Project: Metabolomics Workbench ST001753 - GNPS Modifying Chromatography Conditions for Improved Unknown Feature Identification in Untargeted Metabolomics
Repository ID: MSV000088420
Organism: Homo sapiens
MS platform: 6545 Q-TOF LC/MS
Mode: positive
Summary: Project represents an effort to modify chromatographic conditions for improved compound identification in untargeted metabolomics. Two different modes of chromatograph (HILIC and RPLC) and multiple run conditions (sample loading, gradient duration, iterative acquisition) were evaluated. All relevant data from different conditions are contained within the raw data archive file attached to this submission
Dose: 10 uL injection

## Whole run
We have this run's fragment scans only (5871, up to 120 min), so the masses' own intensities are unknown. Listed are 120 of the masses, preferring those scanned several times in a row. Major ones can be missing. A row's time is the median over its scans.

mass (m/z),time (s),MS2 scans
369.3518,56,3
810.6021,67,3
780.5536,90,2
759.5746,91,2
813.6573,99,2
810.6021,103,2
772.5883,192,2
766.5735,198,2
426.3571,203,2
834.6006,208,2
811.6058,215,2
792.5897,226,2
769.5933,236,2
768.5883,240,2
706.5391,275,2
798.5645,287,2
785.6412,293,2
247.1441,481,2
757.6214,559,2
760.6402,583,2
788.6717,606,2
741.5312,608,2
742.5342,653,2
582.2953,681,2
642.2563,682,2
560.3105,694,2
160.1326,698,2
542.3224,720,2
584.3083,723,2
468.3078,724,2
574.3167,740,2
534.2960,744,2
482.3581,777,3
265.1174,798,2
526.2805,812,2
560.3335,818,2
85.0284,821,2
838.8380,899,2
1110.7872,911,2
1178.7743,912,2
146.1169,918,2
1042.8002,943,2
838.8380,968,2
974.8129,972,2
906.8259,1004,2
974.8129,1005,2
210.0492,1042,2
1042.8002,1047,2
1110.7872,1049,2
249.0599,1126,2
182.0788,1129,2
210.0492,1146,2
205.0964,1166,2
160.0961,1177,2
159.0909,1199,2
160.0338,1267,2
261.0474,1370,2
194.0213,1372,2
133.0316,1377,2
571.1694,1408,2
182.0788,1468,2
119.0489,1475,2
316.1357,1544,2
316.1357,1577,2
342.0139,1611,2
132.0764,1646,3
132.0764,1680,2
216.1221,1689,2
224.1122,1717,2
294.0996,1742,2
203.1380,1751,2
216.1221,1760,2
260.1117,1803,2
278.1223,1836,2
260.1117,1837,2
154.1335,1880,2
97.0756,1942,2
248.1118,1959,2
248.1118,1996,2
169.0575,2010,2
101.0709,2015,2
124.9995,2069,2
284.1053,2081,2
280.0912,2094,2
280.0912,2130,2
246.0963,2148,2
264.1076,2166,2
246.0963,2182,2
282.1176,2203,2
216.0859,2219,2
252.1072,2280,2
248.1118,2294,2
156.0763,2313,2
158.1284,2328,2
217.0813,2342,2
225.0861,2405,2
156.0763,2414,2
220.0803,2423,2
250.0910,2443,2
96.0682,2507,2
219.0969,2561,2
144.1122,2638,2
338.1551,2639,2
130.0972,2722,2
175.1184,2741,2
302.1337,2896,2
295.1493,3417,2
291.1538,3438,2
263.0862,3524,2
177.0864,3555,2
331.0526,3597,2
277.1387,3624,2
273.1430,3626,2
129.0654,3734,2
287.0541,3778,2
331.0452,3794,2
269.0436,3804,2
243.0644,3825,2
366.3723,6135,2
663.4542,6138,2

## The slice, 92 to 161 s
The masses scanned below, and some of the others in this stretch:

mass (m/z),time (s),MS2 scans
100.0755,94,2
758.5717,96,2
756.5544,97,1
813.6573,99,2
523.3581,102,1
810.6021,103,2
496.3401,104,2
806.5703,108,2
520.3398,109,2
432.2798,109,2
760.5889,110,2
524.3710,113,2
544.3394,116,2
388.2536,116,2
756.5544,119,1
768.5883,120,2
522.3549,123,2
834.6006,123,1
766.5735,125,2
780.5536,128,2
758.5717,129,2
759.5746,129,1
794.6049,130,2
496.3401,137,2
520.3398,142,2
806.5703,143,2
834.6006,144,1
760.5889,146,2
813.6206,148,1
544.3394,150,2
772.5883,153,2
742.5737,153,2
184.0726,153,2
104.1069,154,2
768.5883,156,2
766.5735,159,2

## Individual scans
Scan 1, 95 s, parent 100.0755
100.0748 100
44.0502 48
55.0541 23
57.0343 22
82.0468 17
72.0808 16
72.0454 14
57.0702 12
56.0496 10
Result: Ion formula C5H10NO+; adduct and structure open. Estimated probability 0.99.
Assigned peaks: m/z 100.0748 precursor; m/z 72.0808 C4H10N+ (loss of CO); m/z 72.0454 C3H6NO+ (loss of C2H4); m/z 57.0702 C4H9+ (loss of HNCO); m/z 57.0343 C3H5O+ (loss of C2H5N); m/z 56.0496 C3H6N+ (loss of C2H4O); m/z 55.0541 C4H7+ (loss of CH3NO); m/z 44.0502 C2H6N+ (loss of C3H4O)
Candidates, with the chance of each: 3,4-dimethylazetidin-2-one, CC1NC(=O)C1C as [M+H]+ (29%); 4-aminopent-1-en-3-one, C=CC(=O)C(C)N as [M+H]+ (5%); 3-amino-2-methylbutanoic acid, CC(N)C(C)C(=O)O as [M+H-H2O]+ (4%); not listed (62%)

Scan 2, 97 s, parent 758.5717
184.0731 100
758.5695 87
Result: C42H81NO8P+; most likely C42H80NO8P as [M+H]+. No structure assigned. Estimated probability 0.94. Likely class: Glycerophospholipids.
Assigned peaks: m/z 758.5695 precursor; m/z 184.0731 C5H15NO4P+

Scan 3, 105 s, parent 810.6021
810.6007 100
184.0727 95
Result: [M+H]+ of PC 38:4, C46H84NO8P. Estimated probability 0.98.
Assigned peaks: m/z 810.6007 precursor; m/z 184.0727 C5H15NO4P+

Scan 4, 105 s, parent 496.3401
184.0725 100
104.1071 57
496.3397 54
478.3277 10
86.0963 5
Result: lysophosphatidylcholine; LPC 16:0; C24H50NO7P; [M+H]+.
Assigned peaks: m/z 496.3397 precursor; m/z 478.3277 C24H49NO6P+ (loss of H2O); m/z 184.0725 C5H15NO4P+; m/z 104.1071 C5H14NO+; m/z 86.0963 C5H12N+

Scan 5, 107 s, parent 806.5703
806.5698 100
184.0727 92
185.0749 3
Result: [M+H]+ of PC 38:6, C46H80NO8P. Estimated probability 0.95.
Assigned peaks: m/z 806.5698 precursor; m/z 184.0727 C5H15NO4P+

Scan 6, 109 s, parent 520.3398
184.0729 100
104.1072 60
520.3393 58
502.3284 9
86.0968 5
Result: Fragments are those of a lysophosphatidylcholine. Mass fits LPC 18:2, C26H50NO7P, as [M+H]+.
Assigned peaks: m/z 520.3393 precursor; m/z 502.3284 C26H49NO6P+ (loss of H2O); m/z 184.0729 C5H15NO4P+; m/z 104.1072 C5H14NO+; m/z 86.0968 C5H12N+

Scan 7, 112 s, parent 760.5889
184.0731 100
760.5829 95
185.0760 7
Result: C42H83NO8P+; most likely C42H82NO8P as [M+H]+. No structure assigned. Estimated probability 0.98. Likely class: Glycerophospholipids.
Assigned peaks: m/z 760.5829 precursor; m/z 184.0731 C5H15NO4P+

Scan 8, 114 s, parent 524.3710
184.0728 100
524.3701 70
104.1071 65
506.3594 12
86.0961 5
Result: LPC 18:0, C26H54NO7P, [M+H]+; lysophosphatidylcholine by its class-specific fragments.
Assigned peaks: m/z 524.3701 precursor; m/z 506.3594 C26H53NO6P+ (loss of H2O); m/z 184.0728 C5H15NO4P+; m/z 104.1071 C5H14NO+; m/z 86.0961 C5H12N+

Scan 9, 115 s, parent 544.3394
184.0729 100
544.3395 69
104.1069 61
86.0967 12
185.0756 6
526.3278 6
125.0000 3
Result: Level 3: LPC 20:4 | C28H50NO7P | [M+H]+.
Assigned peaks: m/z 544.3395 precursor; m/z 526.3278 C28H49NO6P+ (loss of H2O); m/z 184.0729 C5H15NO4P+; m/z 104.1069 C5H14NO+; m/z 86.0967 C5H12N+

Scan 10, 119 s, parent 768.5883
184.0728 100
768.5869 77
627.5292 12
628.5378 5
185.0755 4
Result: ether phosphatidylcholine; PC O-36:4; C44H82NO7P; [M+H]+. Only the total of carbons and double bonds is known.
Assigned peaks: m/z 768.5869 precursor; m/z 628.5378 C37H75NO4P+ (loss of C7H8O3); m/z 184.0728 C5H15NO4P+

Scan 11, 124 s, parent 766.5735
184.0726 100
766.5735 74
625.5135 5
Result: Lipid: PC O-36:5 (C44H80NO7P, [M+H]+).
Assigned peaks: m/z 766.5735 precursor; m/z 184.0726 C5H15NO4P+

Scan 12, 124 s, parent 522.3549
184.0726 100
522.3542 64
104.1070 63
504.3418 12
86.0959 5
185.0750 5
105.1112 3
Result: LPC 18:1, C26H52NO7P, [M+H]+; lysophosphatidylcholine by its class-specific fragments.
Assigned peaks: m/z 522.3542 precursor; m/z 504.3418 C26H51NO6P+ (loss of H2O); m/z 184.0726 C5H15NO4P+; m/z 104.1070 C5H14NO+; m/z 86.0959 C5H12N+

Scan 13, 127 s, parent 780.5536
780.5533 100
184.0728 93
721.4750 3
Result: Ion formula C42H80NNaO8P+; adduct and structure open. Estimated probability 0.94. Likely class: Glycerophospholipids. This ion alone may not settle the call.

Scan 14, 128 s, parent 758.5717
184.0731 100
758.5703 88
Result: C42H81NO8P+; most likely C42H80NO8P as [M+H]+. No structure assigned. Estimated probability 0.94. Likely class: Glycerophospholipids.
Assigned peaks: m/z 758.5703 precursor; m/z 184.0731 C5H15NO4P+

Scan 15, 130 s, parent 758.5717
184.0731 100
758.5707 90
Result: C42H81NO8P+; most likely C42H80NO8P as [M+H]+. No structure assigned. Estimated probability 0.94. Likely class: Glycerophospholipids.
Assigned peaks: m/z 758.5707 precursor; m/z 184.0731 C5H15NO4P+

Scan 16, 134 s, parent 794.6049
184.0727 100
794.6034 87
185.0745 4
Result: [M+H]+ of PC O-38:5, C46H84NO7P (rule-based lipid annotation).
Assigned peaks: m/z 794.6034 precursor; m/z 184.0727 C5H15NO4P+

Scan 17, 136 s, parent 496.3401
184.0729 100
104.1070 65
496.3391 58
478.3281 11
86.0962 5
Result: Lipid: LPC 16:0 (C24H50NO7P, [M+H]+).
Assigned peaks: m/z 496.3391 precursor; m/z 478.3281 C24H49NO6P+ (loss of H2O); m/z 184.0729 C5H15NO4P+; m/z 104.1070 C5H14NO+; m/z 86.0962 C5H12N+

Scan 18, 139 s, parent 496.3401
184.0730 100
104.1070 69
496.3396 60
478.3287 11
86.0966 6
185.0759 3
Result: Fragments are those of a lysophosphatidylcholine. Mass fits LPC 16:0, C24H50NO7P, as [M+H]+.
Assigned peaks: m/z 496.3396 precursor; m/z 478.3287 C24H49NO6P+ (loss of H2O); m/z 184.0730 C5H15NO4P+; m/z 104.1070 C5H14NO+; m/z 86.0966 C5H12N+

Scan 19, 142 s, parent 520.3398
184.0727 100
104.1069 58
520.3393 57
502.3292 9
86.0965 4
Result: LPC 18:2, C26H50NO7P, [M+H]+; lysophosphatidylcholine by its class-specific fragments.
Assigned peaks: m/z 520.3393 precursor; m/z 502.3292 C26H49NO6P+ (loss of H2O); m/z 184.0727 C5H15NO4P+; m/z 104.1069 C5H14NO+; m/z 86.0965 C5H12N+

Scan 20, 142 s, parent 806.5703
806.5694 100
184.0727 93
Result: [M+H]+ of PC 38:6, C46H80NO8P. Estimated probability 0.94.
Assigned peaks: m/z 806.5694 precursor; m/z 184.0727 C5H15NO4P+

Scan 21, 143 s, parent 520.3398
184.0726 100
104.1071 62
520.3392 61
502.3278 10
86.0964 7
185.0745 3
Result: LPC 18:2, C26H50NO7P, [M+H]+; lysophosphatidylcholine by its class-specific fragments.
Assigned peaks: m/z 520.3392 precursor; m/z 502.3278 C26H49NO6P+ (loss of H2O); m/z 184.0726 C5H15NO4P+; m/z 104.1071 C5H14NO+; m/z 86.0964 C5H12N+

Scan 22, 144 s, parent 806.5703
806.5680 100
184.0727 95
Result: [M+H]+ of PC 38:6, C46H80NO8P. Estimated probability 0.94.
Assigned peaks: m/z 806.5680 precursor; m/z 184.0727 C5H15NO4P+

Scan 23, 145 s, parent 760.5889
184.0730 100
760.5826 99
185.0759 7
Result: C42H83NO8P+; most likely C42H82NO8P as [M+H]+. No structure assigned. Estimated probability 0.98. Likely class: Glycerophospholipids.
Assigned peaks: m/z 760.5826 precursor; m/z 184.0730 C5H15NO4P+

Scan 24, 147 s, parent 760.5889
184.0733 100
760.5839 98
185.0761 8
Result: C42H83NO8P+; most likely C42H82NO8P as [M+H]+. No structure assigned. Estimated probability 0.98. Likely class: Glycerophospholipids.
Assigned peaks: m/z 760.5839 precursor; m/z 184.0733 C5H15NO4P+

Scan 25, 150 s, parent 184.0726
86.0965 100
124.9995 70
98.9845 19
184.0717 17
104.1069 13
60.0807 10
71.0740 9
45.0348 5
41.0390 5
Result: Ion formula C5H15NO4P+; adduct and structure open. May be an in-source fragment. Estimated probability 1.00.
Assigned peaks: m/z 184.0717 precursor; m/z 124.9995 C2H6O4P+ (loss of C3H9N); m/z 104.1069 C5H14NO+ (loss of HPO3); m/z 98.9845 H4O4P+ (loss of C5H11N); m/z 86.0965 C5H12N+ (loss of H3PO4); m/z 60.0807 C3H10N+ (loss of C2H5O4P); m/z 41.0390 C3H5+

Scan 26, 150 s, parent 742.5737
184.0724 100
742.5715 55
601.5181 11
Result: ether phosphatidylcholine; PC O-34:3; C42H80NO7P; [M+H]+.
Assigned peaks: m/z 742.5715 precursor; m/z 601.5181 C39H69O4+; m/z 184.0724 C5H15NO4P+

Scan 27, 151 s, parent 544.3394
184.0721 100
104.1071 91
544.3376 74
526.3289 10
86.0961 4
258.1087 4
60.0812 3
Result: lysophosphatidylcholine; LPC 20:4; C28H50NO7P; [M+H]+.
Assigned peaks: m/z 544.3376 precursor; m/z 526.3289 C28H49NO6P+ (loss of H2O); m/z 184.0721 C5H15NO4P+; m/z 104.1071 C5H14NO+; m/z 86.0961 C5H12N+

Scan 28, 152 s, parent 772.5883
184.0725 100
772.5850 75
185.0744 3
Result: C43H83NO8P+; most likely C43H82NO8P as [M+H]+. No structure assigned. Estimated probability 0.96. Likely class: Glycerophospholipids.
Assigned peaks: m/z 772.5850 precursor; m/z 184.0725 C5H15NO4P+

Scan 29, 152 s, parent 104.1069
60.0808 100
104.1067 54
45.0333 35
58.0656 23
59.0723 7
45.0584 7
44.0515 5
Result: [M]+ of Choline (C5H14NO); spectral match. C[N+](C)(C)CCO. Compound class: Organonitrogen compounds.
Assigned peaks: m/z 104.1067 precursor; m/z 60.0808 C3H10N+ protonated trimethylamine; m/z 58.0656 C3H8N+ dimethyliminium; m/z 45.0333 C2H5O+ (loss of C3H9N)

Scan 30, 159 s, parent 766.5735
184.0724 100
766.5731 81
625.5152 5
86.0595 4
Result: ether phosphatidylcholine; PC O-36:5; C44H80NO7P; [M+H]+.
Assigned peaks: m/z 766.5731 precursor; m/z 184.0724 C5H15NO4P+; m/z 86.0595 C4H8NO+

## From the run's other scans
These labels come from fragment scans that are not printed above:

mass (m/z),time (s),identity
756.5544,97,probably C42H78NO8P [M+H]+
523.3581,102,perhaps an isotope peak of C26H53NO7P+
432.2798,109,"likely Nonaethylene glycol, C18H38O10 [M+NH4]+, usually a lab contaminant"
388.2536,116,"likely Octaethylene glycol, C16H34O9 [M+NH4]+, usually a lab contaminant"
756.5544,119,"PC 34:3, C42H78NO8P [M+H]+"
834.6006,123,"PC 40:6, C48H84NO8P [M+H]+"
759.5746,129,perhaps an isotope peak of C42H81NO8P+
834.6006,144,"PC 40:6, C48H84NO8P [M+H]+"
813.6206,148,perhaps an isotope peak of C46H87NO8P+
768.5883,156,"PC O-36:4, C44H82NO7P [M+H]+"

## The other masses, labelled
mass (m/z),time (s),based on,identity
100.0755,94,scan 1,C5H10NO+
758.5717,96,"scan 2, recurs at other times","probably C42H80NO8P [M+H]+ (perhaps background, or a peak's tail)"
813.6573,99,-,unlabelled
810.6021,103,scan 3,"PC 38:4, C46H84NO8P [M+H]+"
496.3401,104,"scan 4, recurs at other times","LPC 16:0, C24H50NO7P [M+H]+ (perhaps background, or a peak's tail)"
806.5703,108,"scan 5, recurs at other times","PC 38:6, C46H80NO8P [M+H]+ (perhaps background, or a peak's tail)"
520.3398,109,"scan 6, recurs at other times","LPC 18:2, C26H50NO7P [M+H]+ (perhaps background, or a peak's tail)"
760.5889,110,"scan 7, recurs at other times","probably C42H82NO8P [M+H]+ (perhaps background, or a peak's tail)"
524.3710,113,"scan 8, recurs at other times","LPC 18:0, C26H54NO7P [M+H]+ (perhaps background, or a peak's tail)"
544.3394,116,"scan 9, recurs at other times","LPC 20:4, C28H50NO7P [M+H]+ (perhaps background, or a peak's tail)"
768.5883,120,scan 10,"PC O-36:4, C44H82NO7P [M+H]+"
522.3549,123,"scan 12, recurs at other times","LPC 18:1, C26H52NO7P [M+H]+ (perhaps background, or a peak's tail)"
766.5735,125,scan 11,"PC O-36:5, C44H80NO7P [M+H]+"
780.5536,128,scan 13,probably C42H80NNaO8P+
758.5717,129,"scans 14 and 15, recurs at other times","probably C42H80NO8P [M+H]+ (perhaps background, or a peak's tail)"
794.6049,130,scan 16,"PC O-38:5, C46H84NO7P [M+H]+"
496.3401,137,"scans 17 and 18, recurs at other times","LPC 16:0, C24H50NO7P [M+H]+ (perhaps background, or a peak's tail)"
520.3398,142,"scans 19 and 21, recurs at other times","LPC 18:2, C26H50NO7P [M+H]+ (perhaps background, or a peak's tail)"
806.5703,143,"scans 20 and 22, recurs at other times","PC 38:6, C46H80NO8P [M+H]+ (perhaps background, or a peak's tail)"
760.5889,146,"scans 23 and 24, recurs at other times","probably C42H82NO8P [M+H]+ (perhaps background, or a peak's tail)"
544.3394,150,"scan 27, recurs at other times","LPC 20:4, C28H50NO7P [M+H]+ (perhaps background, or a peak's tail)"
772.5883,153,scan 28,probably C43H82NO8P [M+H]+
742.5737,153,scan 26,"PC O-34:3, C42H80NO7P [M+H]+"
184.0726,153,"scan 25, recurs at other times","C5H15NO4P+ (perhaps background, or a peak's tail)"
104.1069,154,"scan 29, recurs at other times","putatively Choline, C5H14NO [M]+ (perhaps background, or a peak's tail)"
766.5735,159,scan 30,"PC O-36:5, C44H80NO7P [M+H]+"